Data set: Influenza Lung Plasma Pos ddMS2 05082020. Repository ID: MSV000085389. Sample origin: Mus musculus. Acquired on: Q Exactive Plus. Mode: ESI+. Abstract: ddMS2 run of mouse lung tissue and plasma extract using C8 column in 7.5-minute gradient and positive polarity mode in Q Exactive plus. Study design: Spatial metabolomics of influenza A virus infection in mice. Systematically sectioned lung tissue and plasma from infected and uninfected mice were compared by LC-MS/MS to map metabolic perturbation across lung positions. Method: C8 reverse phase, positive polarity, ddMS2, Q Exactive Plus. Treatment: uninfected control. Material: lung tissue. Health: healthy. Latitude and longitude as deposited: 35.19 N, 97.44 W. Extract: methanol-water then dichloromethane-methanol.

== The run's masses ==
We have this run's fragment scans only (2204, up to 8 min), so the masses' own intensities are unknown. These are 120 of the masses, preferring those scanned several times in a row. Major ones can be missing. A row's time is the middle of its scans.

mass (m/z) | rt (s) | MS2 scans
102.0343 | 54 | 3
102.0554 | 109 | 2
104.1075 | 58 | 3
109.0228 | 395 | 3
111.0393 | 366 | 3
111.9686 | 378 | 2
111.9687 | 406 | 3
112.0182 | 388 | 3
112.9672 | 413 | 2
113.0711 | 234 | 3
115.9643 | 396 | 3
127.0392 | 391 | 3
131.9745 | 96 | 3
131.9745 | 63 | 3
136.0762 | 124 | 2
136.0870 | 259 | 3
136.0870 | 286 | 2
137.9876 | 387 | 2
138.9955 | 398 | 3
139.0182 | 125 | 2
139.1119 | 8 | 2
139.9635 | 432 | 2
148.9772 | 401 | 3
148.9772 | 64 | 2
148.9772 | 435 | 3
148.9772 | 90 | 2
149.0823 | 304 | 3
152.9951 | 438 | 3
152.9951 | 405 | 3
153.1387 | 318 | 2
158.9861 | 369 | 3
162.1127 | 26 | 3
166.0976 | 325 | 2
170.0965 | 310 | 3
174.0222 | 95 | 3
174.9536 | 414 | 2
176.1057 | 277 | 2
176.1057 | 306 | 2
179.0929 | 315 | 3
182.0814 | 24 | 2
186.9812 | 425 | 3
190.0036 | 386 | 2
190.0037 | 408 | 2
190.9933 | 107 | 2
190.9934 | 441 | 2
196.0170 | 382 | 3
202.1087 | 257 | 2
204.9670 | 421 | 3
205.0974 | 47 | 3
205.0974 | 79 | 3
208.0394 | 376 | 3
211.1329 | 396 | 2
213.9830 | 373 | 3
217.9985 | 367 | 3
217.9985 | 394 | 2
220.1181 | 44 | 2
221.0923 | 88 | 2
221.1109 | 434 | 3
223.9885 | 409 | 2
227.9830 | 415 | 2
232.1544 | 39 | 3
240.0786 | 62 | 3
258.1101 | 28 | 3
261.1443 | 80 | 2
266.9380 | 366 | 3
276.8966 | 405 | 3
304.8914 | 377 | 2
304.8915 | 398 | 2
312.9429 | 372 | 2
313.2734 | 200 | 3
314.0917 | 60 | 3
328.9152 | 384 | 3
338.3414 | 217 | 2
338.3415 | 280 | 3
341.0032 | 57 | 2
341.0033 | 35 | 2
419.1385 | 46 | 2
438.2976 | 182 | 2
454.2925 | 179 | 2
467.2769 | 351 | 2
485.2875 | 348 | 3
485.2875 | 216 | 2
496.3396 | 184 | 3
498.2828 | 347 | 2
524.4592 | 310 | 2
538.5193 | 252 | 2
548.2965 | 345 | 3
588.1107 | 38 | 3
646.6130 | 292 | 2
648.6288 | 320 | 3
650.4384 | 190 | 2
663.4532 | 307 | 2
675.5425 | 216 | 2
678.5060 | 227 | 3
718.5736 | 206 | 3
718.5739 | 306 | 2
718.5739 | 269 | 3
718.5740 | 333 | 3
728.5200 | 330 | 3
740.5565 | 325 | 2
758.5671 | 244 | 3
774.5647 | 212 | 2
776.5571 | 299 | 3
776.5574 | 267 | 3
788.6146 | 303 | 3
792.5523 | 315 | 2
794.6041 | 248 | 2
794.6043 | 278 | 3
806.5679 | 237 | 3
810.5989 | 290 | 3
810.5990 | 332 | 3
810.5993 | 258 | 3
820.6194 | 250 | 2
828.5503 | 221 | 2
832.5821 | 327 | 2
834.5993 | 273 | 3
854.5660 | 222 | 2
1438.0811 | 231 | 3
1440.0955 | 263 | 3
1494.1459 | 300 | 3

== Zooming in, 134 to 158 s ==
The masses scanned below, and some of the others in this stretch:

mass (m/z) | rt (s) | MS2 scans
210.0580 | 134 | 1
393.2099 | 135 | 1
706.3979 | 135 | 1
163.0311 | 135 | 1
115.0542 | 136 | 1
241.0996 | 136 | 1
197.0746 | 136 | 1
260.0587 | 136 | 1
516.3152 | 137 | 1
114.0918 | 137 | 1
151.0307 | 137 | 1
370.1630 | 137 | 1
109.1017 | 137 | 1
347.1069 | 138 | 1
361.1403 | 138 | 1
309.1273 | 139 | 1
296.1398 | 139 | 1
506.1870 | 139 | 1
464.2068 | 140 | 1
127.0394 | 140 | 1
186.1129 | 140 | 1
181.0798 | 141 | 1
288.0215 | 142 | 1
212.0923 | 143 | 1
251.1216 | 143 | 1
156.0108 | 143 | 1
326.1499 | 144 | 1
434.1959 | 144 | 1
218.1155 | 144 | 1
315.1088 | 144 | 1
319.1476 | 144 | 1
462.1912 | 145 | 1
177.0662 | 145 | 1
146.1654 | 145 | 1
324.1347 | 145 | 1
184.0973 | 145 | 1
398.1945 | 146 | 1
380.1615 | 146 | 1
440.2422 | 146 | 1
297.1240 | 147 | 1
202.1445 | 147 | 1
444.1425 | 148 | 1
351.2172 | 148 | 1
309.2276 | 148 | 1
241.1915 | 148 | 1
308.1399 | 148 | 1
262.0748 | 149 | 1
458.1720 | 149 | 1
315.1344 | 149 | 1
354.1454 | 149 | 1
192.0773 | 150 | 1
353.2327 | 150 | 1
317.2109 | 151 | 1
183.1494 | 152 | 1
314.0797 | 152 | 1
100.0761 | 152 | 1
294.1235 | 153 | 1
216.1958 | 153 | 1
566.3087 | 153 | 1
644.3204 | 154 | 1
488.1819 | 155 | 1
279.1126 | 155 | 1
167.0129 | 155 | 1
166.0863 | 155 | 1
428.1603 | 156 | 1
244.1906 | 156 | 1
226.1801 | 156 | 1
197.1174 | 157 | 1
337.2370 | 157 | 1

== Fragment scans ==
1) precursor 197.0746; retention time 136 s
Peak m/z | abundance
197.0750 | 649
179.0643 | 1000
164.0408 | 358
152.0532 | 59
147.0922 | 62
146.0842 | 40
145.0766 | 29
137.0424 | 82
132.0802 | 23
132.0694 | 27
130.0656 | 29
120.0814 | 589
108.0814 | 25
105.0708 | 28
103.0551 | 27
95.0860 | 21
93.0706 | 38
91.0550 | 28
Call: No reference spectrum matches. Formula candidates: C9H13N2OS+, score 0.83. The first would be C9H12N2OS as [M+H]+. If C9H13N2OS+: peaks explained: 179.0643 C9H11N2S+, 152.0532 C8H10NS+, 147.0922 C9H11N2+, 137.0424 C8H9S+, 120.0814 C8H10N+. Losses from the precursor: H2O to 179.0643.

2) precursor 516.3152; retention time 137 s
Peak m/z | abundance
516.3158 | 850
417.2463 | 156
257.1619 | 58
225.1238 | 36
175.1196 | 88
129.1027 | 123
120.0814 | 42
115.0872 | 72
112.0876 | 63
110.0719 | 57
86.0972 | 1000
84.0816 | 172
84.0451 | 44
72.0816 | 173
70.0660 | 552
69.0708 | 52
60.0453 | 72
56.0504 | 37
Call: Ion C22H42N7O7+, likely [M+H]+ of C22H41N7O7; structure open. This scan alone may not settle the call. (p = 0.77).
Peak formulas, by exact mass: 60.0453: C2H6NO+; 69.0708: C5H9+; 70.0660: C4H8N+; 72.0816: C4H10N+; 84.0451: C4H6NO+; 84.0816: C5H10N+; 86.0972: C5H12N+; 110.0719: C5H8N3+; 112.0876: C5H10N3+; 115.0872: C5H11N2O+; 120.0814: C8H10N+; 129.1027: C6H13N2O+; 175.1196: C6H15N4O2+; 257.1619: C11H21N4O3+; 417.2463: C17H33N6O6+ (C5H9NO lost); 516.3158: C22H42N7O7+ (precursor)

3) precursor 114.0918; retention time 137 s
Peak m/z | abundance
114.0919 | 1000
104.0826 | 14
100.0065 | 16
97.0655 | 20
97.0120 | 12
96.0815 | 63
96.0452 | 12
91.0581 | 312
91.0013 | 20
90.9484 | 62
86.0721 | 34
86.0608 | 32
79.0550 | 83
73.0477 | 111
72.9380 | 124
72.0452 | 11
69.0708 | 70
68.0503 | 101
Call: Ion C6H12NO+, likely [M+H]+ of C6H11NO; structure open.

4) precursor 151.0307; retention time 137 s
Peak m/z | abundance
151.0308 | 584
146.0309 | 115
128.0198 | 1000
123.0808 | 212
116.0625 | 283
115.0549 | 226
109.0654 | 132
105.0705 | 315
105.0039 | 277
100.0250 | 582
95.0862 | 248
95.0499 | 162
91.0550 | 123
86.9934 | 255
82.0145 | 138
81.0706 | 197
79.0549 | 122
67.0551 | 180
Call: Composition C9H8Cl+; not identified further. This scan alone may not settle the call. Much of the strong signal is not assigned to this ion.

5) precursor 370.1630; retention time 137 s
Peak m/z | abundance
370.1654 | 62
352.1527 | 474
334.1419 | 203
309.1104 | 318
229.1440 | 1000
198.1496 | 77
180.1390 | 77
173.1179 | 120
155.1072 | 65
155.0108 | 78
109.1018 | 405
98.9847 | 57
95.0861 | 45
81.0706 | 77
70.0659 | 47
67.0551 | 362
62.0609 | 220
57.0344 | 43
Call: A weak lead: LPE 9:1;O, C14H28NO8P, [M+H]+. (p = 0.94).
Peak formulas, by exact mass: 57.0344: C3H5O+; 62.0609: C2H8NO+; 67.0551: C5H7+; 70.0659: C4H8N+; 81.0706: C6H9+; 95.0861: C7H11+; 98.9847: H4O4P+; 109.1018: C8H13+; 155.0108: C3H8O5P+; 155.1072: C9H15O2+; 173.1179: C9H17O3+; 180.1390: C11H18NO+; 198.1496: C11H20NO2+; 229.1440: C12H21O4+; 309.1104: C12H22O7P+ (C2H7NO lost); 334.1419: C14H25NO6P+ (2 H2O lost); 352.1527: C14H27NO7P+ (H2O lost); 370.1654: C14H29NO8P+ (precursor)

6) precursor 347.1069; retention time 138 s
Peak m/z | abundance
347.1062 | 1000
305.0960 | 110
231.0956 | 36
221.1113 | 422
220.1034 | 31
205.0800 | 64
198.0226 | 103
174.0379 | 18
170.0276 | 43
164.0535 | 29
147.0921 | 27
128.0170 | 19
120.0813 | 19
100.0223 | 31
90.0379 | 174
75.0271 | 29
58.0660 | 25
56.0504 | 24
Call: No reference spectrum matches. Formula candidates: C17H19N2O4S+, score 0.14. Small ions: 147.0921 C9H11N2+, 58.0660 C3H8N+, 56.0504 C3H6N+.

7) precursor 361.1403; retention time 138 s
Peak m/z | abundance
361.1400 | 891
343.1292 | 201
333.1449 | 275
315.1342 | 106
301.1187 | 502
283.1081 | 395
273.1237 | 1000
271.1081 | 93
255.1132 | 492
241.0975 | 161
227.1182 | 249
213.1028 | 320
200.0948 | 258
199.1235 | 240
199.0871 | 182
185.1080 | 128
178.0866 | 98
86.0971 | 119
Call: Ion C18H21N2O6+, likely [M+H]+ of C18H20N2O6; structure open.

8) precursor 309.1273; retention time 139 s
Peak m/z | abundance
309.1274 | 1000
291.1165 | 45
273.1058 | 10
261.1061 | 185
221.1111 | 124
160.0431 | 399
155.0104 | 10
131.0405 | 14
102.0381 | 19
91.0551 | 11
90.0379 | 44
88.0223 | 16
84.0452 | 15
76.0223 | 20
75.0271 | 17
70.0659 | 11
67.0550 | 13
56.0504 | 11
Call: Best ion formula, uncertain: C15H21N2O3S+. (p = 0.59).
Peak formulas, by exact mass: 75.0271: C3H7S+; 76.0223: C2H6NS+; 90.0379: C3H8NS+; 102.0381: C4H8NS+; 160.0431: C6H10NO2S+; 221.1111: C12H17N2S+ (C3H4O3 lost); 261.1061: C14H17N2OS+ (CH4O2 lost); 309.1274: C15H21N2O3S+ (precursor)

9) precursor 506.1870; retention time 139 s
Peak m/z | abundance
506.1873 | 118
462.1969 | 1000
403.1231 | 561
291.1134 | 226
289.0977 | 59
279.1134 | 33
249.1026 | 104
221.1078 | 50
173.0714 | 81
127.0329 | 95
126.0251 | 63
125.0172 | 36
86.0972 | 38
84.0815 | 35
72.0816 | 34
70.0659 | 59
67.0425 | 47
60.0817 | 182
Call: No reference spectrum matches. No formula scored well. Small ions: 70.0659 C4H8N+, 60.0817 C3H10N+.

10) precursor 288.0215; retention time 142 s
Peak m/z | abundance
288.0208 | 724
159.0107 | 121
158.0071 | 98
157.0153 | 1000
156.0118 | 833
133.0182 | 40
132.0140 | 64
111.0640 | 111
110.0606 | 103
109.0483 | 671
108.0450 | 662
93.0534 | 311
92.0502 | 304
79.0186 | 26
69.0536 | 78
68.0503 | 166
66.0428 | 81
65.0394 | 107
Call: Best ion formula, uncertain: C10H11ClN3O3S+. This scan alone may not settle the call. (p = 0.81).
Peak formulas, by exact mass: 65.0394: C5H5+; 68.0503: C4H6N+; 92.0502: C6H6N+; 108.0450: C6H6NO+; 110.0606: C6H8NO+; 156.0118: C6H6NO2S+; 159.0107: C4H5N3O2S+•; 288.0208: C10H11ClN3O3S+ (precursor)

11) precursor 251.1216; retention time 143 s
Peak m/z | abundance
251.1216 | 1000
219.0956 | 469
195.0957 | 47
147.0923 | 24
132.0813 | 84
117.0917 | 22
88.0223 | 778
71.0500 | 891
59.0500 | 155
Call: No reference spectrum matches. Formula candidates: C13H19N2OS+, score 0.70. The first would be C13H18N2OS as [M+H]+. If C13H19N2OS+: peaks explained: 219.0956 C12H15N2S+, 195.0957 C10H15N2S+, 132.0813 C9H10N+, 88.0223 C3H6NS+, 71.0500 C4H7O+, 59.0500 C3H7O+.

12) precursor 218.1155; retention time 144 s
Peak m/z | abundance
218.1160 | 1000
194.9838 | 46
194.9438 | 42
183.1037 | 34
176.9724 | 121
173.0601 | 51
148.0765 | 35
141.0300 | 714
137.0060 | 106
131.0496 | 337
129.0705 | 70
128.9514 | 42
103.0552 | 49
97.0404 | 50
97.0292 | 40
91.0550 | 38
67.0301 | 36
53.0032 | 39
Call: Composition C11H17NNaO2+; not identified further. This ion alone may not settle the call.

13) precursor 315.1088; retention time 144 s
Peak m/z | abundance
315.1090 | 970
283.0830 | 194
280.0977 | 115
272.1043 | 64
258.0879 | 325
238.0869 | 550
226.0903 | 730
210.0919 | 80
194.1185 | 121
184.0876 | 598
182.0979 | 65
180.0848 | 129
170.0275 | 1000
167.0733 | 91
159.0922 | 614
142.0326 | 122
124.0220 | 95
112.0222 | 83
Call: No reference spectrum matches. No formula scored well. Small ions: 159.0922 C10H11N2+.

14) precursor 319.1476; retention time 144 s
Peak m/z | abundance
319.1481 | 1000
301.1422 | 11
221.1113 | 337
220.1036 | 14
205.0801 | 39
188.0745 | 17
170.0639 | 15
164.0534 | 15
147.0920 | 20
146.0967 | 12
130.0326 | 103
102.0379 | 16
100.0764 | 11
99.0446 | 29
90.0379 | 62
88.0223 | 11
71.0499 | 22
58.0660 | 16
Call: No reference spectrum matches. Formula candidates: C17H23N2O2S+, score 0.61. The first would be C17H22N2O2S as [M+H]+. If C17H23N2O2S+: fragment formulas: 221.1113 C12H17N2S+, 205.0801 C11H13N2S+, 188.0745 C8H14NO2S+, 170.0639 C8H12NOS+, 164.0534 C9H10NS+, 147.0920 C9H11N2+, 130.0326 C5H8NOS+, 102.0379 C4H8NS+, 99.0446 C5H7O2+, 90.0379 C3H8NS+, 71.0499 C4H7O+, 58.0660 C3H8N+.

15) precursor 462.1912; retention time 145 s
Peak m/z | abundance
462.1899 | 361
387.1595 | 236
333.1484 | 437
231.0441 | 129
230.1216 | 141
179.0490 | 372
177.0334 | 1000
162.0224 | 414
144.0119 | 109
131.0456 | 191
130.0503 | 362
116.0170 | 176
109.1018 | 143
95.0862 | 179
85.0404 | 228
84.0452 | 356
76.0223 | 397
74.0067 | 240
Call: Ion C19H32N3O8S+, likely [M+H]+ of C19H31N3O8S; structure open. (p = 0.86). Class: Carboxylic acids and derivatives.
Chance of each structure for C19H31N3O8S [M+H]+: CCCCCC1OC(=O)CC1SCC(NC(=O)CCC(N)C(=O)O)C(=O)NCC(=O)O (in silico) 8%; CCCCC=CC(CC(=O)O)SCC(NC(=O)CCC(N)C(=O)O)C(=O)NCC(=O)O (in silico) 3%; none of these 89%
Peak formulas, by exact mass: 74.0067: C2H4NS+; 76.0223: C2H6NS+; 84.0452: C4H6NO+; 85.0404: C3H5N2O+; 95.0862: C7H11+; 109.1018: C8H13+; 116.0170: C4H6NOS+; 130.0503: C5H8NO3+; 131.0456: C4H7N2O3+; 144.0119: C5H6NO2S+; 162.0224: C5H8NO3S+; 177.0334: C5H9N2O3S+; 179.0490: C5H11N2O3S+; 230.1216: C11H20NO2S+; 333.1484: C14H25N2O5S+; 387.1595: C17H27N2O6S+ (C2H5NO2 lost); 462.1899: C19H32N3O8S+ (precursor)

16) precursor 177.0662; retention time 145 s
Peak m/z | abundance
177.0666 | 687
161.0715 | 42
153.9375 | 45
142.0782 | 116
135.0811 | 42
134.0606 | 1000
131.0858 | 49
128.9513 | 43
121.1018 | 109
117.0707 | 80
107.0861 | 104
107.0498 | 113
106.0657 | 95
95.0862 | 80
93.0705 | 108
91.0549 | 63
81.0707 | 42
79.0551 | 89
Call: Tentatively Pemoline, NC1=NC(=O)C(c2ccccc2)O1 (C9H8N2O2, [M+H]+). (p = 0.53).
Chance of each structure for C9H8N2O2 [M+H]+: Pemoline, NC1=NC(=O)C(c2ccccc2)O1 53%; none of these 47%
Peak formulas, by exact mass: 79.0551: C6H7+ (C3H2N2O2 lost); 81.0707: C6H9+ (C3N2O2 lost); 91.0549: C7H7+ (C2H2N2O2 lost); 93.0705: C7H9+ (C2N2O2 lost); 106.0657: C7H8N+ (C2HNO2 lost); 107.0498: C7H7O+ (C2H2N2O lost); 134.0606: C8H8NO+ (HNCO lost); 177.0666: C9H9N2O2+ (precursor)

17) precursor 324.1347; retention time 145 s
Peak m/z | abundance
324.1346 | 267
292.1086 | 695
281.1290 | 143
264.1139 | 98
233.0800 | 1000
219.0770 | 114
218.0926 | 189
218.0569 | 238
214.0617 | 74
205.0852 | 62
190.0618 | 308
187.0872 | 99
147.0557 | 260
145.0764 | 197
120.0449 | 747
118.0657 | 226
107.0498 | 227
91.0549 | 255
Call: Best ion formula, uncertain: C18H18N3O3+. This scan alone may not settle the call. (p = 0.90).
Peak formulas, by exact mass: 91.0549: C7H7+; 107.0498: C7H7O+; 118.0657: C8H8N+; 120.0449: C7H6NO+; 145.0764: C9H9N2+; 147.0557: C8H7N2O+; 187.0872: C11H11N2O+; 190.0618: C9H8N3O2+; 214.0617: C11H8N3O2+; 218.0569: C10H8N3O3+; 219.0770: C11H11N2O3+; 233.0800: C11H11N3O3+•; 264.1139: C16H14N3O+ (C2H4O2 lost); 281.1290: C17H17N2O2+ (HNCO lost); 292.1086: C17H14N3O2+ (CH4O lost); 324.1346: C18H18N3O3+ (precursor)

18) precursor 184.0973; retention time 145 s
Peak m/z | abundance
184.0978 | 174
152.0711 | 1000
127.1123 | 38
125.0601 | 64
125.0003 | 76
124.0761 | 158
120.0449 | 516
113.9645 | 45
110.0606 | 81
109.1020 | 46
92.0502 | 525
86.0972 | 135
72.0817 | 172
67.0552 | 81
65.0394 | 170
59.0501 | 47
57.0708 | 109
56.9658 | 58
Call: Composition C9H14NO3+; not identified further. Possibly formed in the source. (p = 0.95).
Peak formulas, by exact mass: 57.0708: C4H9+; 59.0501: C3H7O+; 65.0394: C5H5+; 67.0552: C5H7+; 72.0817: C4H10N+; 86.0972: C5H12N+ (C4H2O3 lost); 92.0502: C6H6N+ (C3H8O3 lost); 109.1020: C8H13+ (CHNO3 lost); 110.0606: C6H8NO+ (C3H6O2 lost); 120.0449: C7H6NO+; 124.0761: C7H10NO+ (C2H4O2 lost); 125.0601: C7H9O2+ (C2H5NO lost); 152.0711: C8H10NO2+ (CH4O lost); 184.0978: C9H14NO3+ (precursor)

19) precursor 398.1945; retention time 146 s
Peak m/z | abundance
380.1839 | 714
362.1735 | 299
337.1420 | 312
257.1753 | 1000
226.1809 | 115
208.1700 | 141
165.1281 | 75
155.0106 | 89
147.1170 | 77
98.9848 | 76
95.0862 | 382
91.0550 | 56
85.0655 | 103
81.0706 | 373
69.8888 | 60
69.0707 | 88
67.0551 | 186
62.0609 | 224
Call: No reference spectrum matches. Formula candidates: C16H33NO8P+, score 0.35; C21H29NNaO5+, score 0.09. Small ions: 147.1170 C11H15+, 95.0862 C7H11+, 91.0550 C7H7+, 85.0655 C5H9O+, 81.0706 C6H9+, 69.0707 C5H9+, 67.0551 C5H7+, 62.0609 C2H8NO+.

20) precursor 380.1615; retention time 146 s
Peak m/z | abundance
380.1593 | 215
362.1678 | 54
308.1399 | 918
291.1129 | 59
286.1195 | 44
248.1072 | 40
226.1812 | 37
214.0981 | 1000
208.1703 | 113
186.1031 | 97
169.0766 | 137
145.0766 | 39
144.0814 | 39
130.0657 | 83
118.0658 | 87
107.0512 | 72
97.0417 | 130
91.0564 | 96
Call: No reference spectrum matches. No formula scored well. Small ions: 130.0657 C9H8N+, 118.0658 C8H8N+.

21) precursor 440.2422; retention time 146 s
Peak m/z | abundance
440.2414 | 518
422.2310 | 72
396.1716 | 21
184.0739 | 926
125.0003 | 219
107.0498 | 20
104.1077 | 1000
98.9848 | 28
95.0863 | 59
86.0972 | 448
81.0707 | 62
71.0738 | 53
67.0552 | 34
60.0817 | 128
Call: A weak lead: PC 11:0, C19H38NO8P, [M+H]+. (p = 0.95).
Peak formulas, by exact mass: 60.0817: C3H10N+; 81.0707: C6H9+; 86.0972: C5H12N+; 95.0863: C7H11+; 104.1077: C5H14NO+; 125.0003: C2H6O4P+; 184.0739: C5H15NO4P+; 422.2310: C19H37NO7P+ (H2O lost); 440.2414: C19H39NO8P+ (precursor)

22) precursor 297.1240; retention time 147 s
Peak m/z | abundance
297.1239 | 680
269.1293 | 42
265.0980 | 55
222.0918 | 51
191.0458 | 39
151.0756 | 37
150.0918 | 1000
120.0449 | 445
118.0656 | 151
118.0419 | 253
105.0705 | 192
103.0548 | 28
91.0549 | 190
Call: Ion C17H17N2O3+, likely [M+H]+ of C17H16N2O3; structure open. (p = 0.85).
Peak formulas, by exact mass: 91.0549: C7H7+; 105.0705: C8H9+; 118.0419: C8H6O+•; 118.0656: C8H8N+; 120.0449: C7H6NO+; 150.0918: C9H12NO+; 222.0918: C15H12NO+ (C2H5NO2 lost); 265.0980: C16H13N2O2+ (CH4O lost); 269.1293: C16H17N2O2+ (CO lost); 297.1239: C17H17N2O3+ (precursor)

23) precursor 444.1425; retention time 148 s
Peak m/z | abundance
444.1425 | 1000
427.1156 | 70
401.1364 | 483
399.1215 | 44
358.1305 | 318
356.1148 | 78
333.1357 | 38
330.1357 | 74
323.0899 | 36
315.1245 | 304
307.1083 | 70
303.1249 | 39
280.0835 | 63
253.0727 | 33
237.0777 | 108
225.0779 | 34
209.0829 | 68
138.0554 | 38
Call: Likely metal adduct ion. (p = 0.58)

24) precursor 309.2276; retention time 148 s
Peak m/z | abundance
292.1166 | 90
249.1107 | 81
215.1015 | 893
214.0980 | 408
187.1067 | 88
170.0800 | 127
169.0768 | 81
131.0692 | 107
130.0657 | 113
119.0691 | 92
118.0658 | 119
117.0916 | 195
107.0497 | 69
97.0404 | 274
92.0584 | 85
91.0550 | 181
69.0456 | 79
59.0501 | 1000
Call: Best ion formula, uncertain: C15H33O6+.

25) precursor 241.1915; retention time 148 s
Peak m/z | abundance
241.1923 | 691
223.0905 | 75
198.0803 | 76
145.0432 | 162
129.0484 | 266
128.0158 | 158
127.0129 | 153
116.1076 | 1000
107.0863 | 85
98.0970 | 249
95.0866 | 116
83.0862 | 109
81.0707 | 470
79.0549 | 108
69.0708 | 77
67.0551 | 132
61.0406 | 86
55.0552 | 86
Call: Tentatively 1-cyclohexyl-3-(4-hydroxycyclohexyl)urea, O=C(NC1CCCCC1)NC1CCC(O)CC1 (C13H24N2O2, [M+H]+). (p = 0.62). Class: Organooxygen compounds.
Chance of each structure for C13H24N2O2 [M+H]+: 1-cyclohexyl-3-(4-hydroxycyclohexyl)urea, O=C(NC1CCCCC1)NC1CCC(O)CC1 62%; none of these 38%
Peak formulas, by exact mass: 55.0552: C4H7+; 67.0551: C5H7+; 69.0708: C5H9+; 79.0549: C6H7+; 81.0707: C6H9+; 83.0862: C6H11+; 95.0866: C7H11+; 98.0970: C6H12N+; 107.0863: C8H11+; 116.1076: C6H14NO+; 241.1923: C13H25N2O2+ (precursor)

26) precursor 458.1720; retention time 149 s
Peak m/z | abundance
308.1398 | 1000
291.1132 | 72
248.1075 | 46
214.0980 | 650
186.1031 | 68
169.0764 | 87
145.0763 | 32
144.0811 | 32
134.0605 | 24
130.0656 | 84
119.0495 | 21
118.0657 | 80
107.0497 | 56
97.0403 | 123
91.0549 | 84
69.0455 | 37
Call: Best ion formula, uncertain: C26H24N3O5+. (p = 0.64).
Peak formulas, by exact mass: 91.0549: C7H7+; 97.0403: C4H5N2O+; 107.0497: C7H7O+; 118.0657: C8H8N+; 130.0656: C9H8N+; 169.0764: C11H9N2+; 186.1031: C11H12N3+; 214.0980: C12H12N3O+; 248.1075: C17H14NO+; 308.1398: C18H18N3O2+

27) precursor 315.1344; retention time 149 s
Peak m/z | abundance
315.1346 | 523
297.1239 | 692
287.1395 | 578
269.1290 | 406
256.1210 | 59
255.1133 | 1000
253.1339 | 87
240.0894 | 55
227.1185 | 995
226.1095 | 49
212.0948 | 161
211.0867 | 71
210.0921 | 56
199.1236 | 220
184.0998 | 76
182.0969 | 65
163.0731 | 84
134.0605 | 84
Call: [M+H]+ of C17H18N2O4; a weak lead is C=CC1=C(C)C(=O)NC1=Cc1[nH]c(C=O)c(CCC(=O)O)c1C or something close to it. (p = 0.52). Class: Tetrapyrroles and derivatives.
Chance of each structure for C17H18N2O4 [M+H]+: C=CC1=C(C)C(=O)NC1=Cc1[nH]c(C=O)c(CCC(=O)O)c1C 41%; C=CC1=C(C)C(=Cc2[nH]c(C=O)c(CCC(=O)O)c2C)NC1=O 23%; none of these 36%
Peak formulas, by exact mass: 134.0605: C8H8NO+; 163.0731: C5H11N2O4+; 182.0969: C13H12N+; 199.1236: C13H15N2+; 210.0921: C14H12NO+; 212.0948: C13H12N2O+•; 226.1095: C11H16NO4+ (C6H3N lost); 227.1185: C14H15N2O+ (C3H4O3 lost); 253.1339: C16H17N2O+ (CH2O3 lost); 255.1133: C15H15N2O2+ (C2H4O2 lost); 269.1290: C16H17N2O2+ (CH2O2 lost); 287.1395: C16H19N2O3+ (CO lost); 297.1239: C17H17N2O3+ (H2O lost); 315.1346: C17H19N2O4+ (precursor)

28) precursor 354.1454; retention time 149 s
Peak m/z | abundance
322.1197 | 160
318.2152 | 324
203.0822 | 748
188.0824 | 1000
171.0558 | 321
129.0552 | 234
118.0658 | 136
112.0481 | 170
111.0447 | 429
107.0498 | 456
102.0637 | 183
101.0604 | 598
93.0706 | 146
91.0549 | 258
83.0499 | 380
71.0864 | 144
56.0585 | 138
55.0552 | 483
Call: Best ion formula, uncertain: C19H20N3O4+. (p = 0.53).
Peak formulas, by exact mass: 55.0552: C4H7+; 71.0864: C5H11+; 83.0499: C5H7O+; 91.0549: C7H7+; 93.0706: C7H9+; 101.0604: C5H9O2+; 107.0498: C7H7O+; 111.0447: C6H7O2+; 118.0658: C8H8N+; 129.0552: C6H9O3+; 171.0558: C10H7N2O+; 188.0824: C10H10N3O+; 203.0822: C11H11N2O2+; 322.1197: C18H16N3O3+ (CH4O lost)

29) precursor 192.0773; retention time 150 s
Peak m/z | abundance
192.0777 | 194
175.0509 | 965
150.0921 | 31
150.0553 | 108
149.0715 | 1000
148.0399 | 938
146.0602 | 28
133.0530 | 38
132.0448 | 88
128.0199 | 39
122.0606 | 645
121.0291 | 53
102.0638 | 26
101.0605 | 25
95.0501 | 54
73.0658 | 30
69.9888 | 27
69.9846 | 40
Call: Best ion formula, uncertain: C9H10N3O2+. (p = 0.77).
Chance of each structure for C9H9N3O2 [M+H]+: 4-amino-5-(4-hydroxyphenyl)-1,5-dihydroimidazol-2-one, NC1=NC(=O)NC1c1ccc(O)cc1 39%; none of these 61%
Peak formulas, by exact mass: 95.0501: C6H7O+ (C3H3N3O lost); 121.0291: C7H5O2+ (C2H5N3 lost); 122.0606: C7H8NO+ (C2H2N2O lost); 132.0448: C8H6NO+ (CH4N2O lost); 148.0399: C8H6NO2+ (CH4N2 lost); 149.0715: C8H9N2O+ (HNCO lost); 150.0553: C8H8NO2+ (CH2N2 lost); 175.0509: C9H7N2O2+ (NH3 lost); 192.0777: C9H10N3O2+ (precursor)

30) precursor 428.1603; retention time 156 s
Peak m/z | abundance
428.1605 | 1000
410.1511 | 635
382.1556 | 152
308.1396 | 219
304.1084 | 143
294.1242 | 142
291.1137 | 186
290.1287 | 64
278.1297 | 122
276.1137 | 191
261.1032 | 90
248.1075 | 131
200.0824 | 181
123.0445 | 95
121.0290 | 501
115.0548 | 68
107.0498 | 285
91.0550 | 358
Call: Ion C25H22N3O4+, likely [M+H]+ of C25H21N3O4; structure open. (p = 0.93).
Chance of each structure for C25H21N3O4 [M+H]+: O=C(Nc1ncc(-c2ccc(O)cc2)nc1Cc1ccccc1)C(O)c1ccc(O)cc1 (in silico) 12%; none of these 88%
Peak formulas, by exact mass: 91.0550: C7H7+; 107.0498: C7H7O+; 115.0548: C9H7+; 121.0290: C7H5O2+; 123.0445: C7H7O2+; 200.0824: C11H10N3O+; 248.1075: C17H14NO+; 261.1032: C17H13N2O+; 276.1137: C17H14N3O+; 278.1297: C17H16N3O+; 291.1137: C18H15N2O2+; 294.1242: C17H16N3O2+; 382.1556: C24H20N3O2+ (CH2O2 lost); 410.1511: C25H20N3O3+ (H2O lost); 428.1605: C25H22N3O4+ (precursor)

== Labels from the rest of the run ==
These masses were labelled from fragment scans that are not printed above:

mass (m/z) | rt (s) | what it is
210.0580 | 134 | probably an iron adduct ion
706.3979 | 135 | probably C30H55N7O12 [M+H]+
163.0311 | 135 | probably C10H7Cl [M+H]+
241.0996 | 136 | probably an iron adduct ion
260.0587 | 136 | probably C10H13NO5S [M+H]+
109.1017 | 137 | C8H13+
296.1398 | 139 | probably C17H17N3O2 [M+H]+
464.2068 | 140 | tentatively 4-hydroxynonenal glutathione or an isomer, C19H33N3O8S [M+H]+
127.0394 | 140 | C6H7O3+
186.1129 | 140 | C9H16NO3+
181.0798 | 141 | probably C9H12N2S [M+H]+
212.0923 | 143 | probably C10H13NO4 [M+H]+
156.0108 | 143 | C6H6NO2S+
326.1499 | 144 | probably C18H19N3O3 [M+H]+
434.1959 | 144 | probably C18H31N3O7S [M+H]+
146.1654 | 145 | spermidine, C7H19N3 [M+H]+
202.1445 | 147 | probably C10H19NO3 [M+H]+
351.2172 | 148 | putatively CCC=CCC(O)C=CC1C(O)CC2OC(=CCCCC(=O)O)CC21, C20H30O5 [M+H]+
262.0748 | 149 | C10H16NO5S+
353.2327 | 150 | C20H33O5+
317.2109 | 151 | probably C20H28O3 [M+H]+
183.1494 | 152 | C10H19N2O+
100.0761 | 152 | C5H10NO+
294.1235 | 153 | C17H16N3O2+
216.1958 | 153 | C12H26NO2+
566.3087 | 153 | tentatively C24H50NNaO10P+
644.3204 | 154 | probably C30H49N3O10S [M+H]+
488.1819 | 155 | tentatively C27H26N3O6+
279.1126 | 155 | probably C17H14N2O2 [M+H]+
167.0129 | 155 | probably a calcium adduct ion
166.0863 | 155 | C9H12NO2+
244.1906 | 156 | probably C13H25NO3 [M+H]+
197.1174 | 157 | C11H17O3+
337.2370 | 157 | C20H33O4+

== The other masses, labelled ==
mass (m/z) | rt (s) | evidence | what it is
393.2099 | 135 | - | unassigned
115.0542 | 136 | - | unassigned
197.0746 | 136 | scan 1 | unassigned
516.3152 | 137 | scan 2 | probably C22H41N7O7 [M+H]+
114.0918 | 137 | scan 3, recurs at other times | probably C6H11NO [M+H]+ (perhaps background, or a peak's tail)
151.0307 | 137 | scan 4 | probably C9H8Cl+ (the spectrum may be mixed)
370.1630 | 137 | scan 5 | tentatively LPE 9:1;O, C14H28NO8P [M+H]+
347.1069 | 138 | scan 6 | unassigned
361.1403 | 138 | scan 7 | probably C18H20N2O6 [M+H]+
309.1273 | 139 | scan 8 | tentatively C15H21N2O3S+
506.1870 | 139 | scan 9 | unassigned
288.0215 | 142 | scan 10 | tentatively C10H11ClN3O3S+
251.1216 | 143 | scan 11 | unassigned
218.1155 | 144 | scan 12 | probably C11H17NNaO2+
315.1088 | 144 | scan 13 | unassigned
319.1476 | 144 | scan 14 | unassigned
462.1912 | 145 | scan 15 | probably C19H31N3O8S [M+H]+
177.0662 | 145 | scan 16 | tentatively Pemoline, C9H8N2O2 [M+H]+
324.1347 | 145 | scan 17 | tentatively C18H18N3O3+
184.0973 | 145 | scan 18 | probably C9H14NO3+
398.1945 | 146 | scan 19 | unassigned
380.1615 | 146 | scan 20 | unassigned
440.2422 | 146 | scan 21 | tentatively PC 11:0, C19H38NO8P [M+H]+
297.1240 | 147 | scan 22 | probably C17H16N2O3 [M+H]+
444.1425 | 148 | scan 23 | probably a metal adduct ion
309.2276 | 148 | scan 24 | tentatively C15H33O6+
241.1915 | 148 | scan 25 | tentatively 1-cyclohexyl-3-(4-hydroxycyclohexyl)urea, C13H24N2O2 [M+H]+
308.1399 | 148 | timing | probably [M+H-H2O]+ of the molecule that gives 326.1499 (C18H19N3O3)
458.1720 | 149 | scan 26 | tentatively C26H24N3O5+
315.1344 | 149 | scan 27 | tentatively C=CC1=C(C)C(=O)NC1=Cc1[nH]c(C=O)c(CCC(=O)O)c1C or an isomer, C17H18N2O4 [M+H]+
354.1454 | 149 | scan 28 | tentatively C19H20N3O4+
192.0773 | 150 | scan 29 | tentatively C9H10N3O2+
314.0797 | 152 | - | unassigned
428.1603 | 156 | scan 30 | probably C25H21N3O4 [M+H]+
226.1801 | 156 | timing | probably [M+H-H2O]+ of the molecule that gives 244.1906 (C13H25NO3)

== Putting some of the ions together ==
- At 144 s, 2 masses probably come from one molecule, C18H19N3O3: 326.1499 [M+H]+ and 308.1399 [M+H-H2O]+.
- At 156 s, 2 masses probably come from one molecule, C13H25NO3: 244.1906 [M+H]+ and 226.1801 [M+H-H2O]+.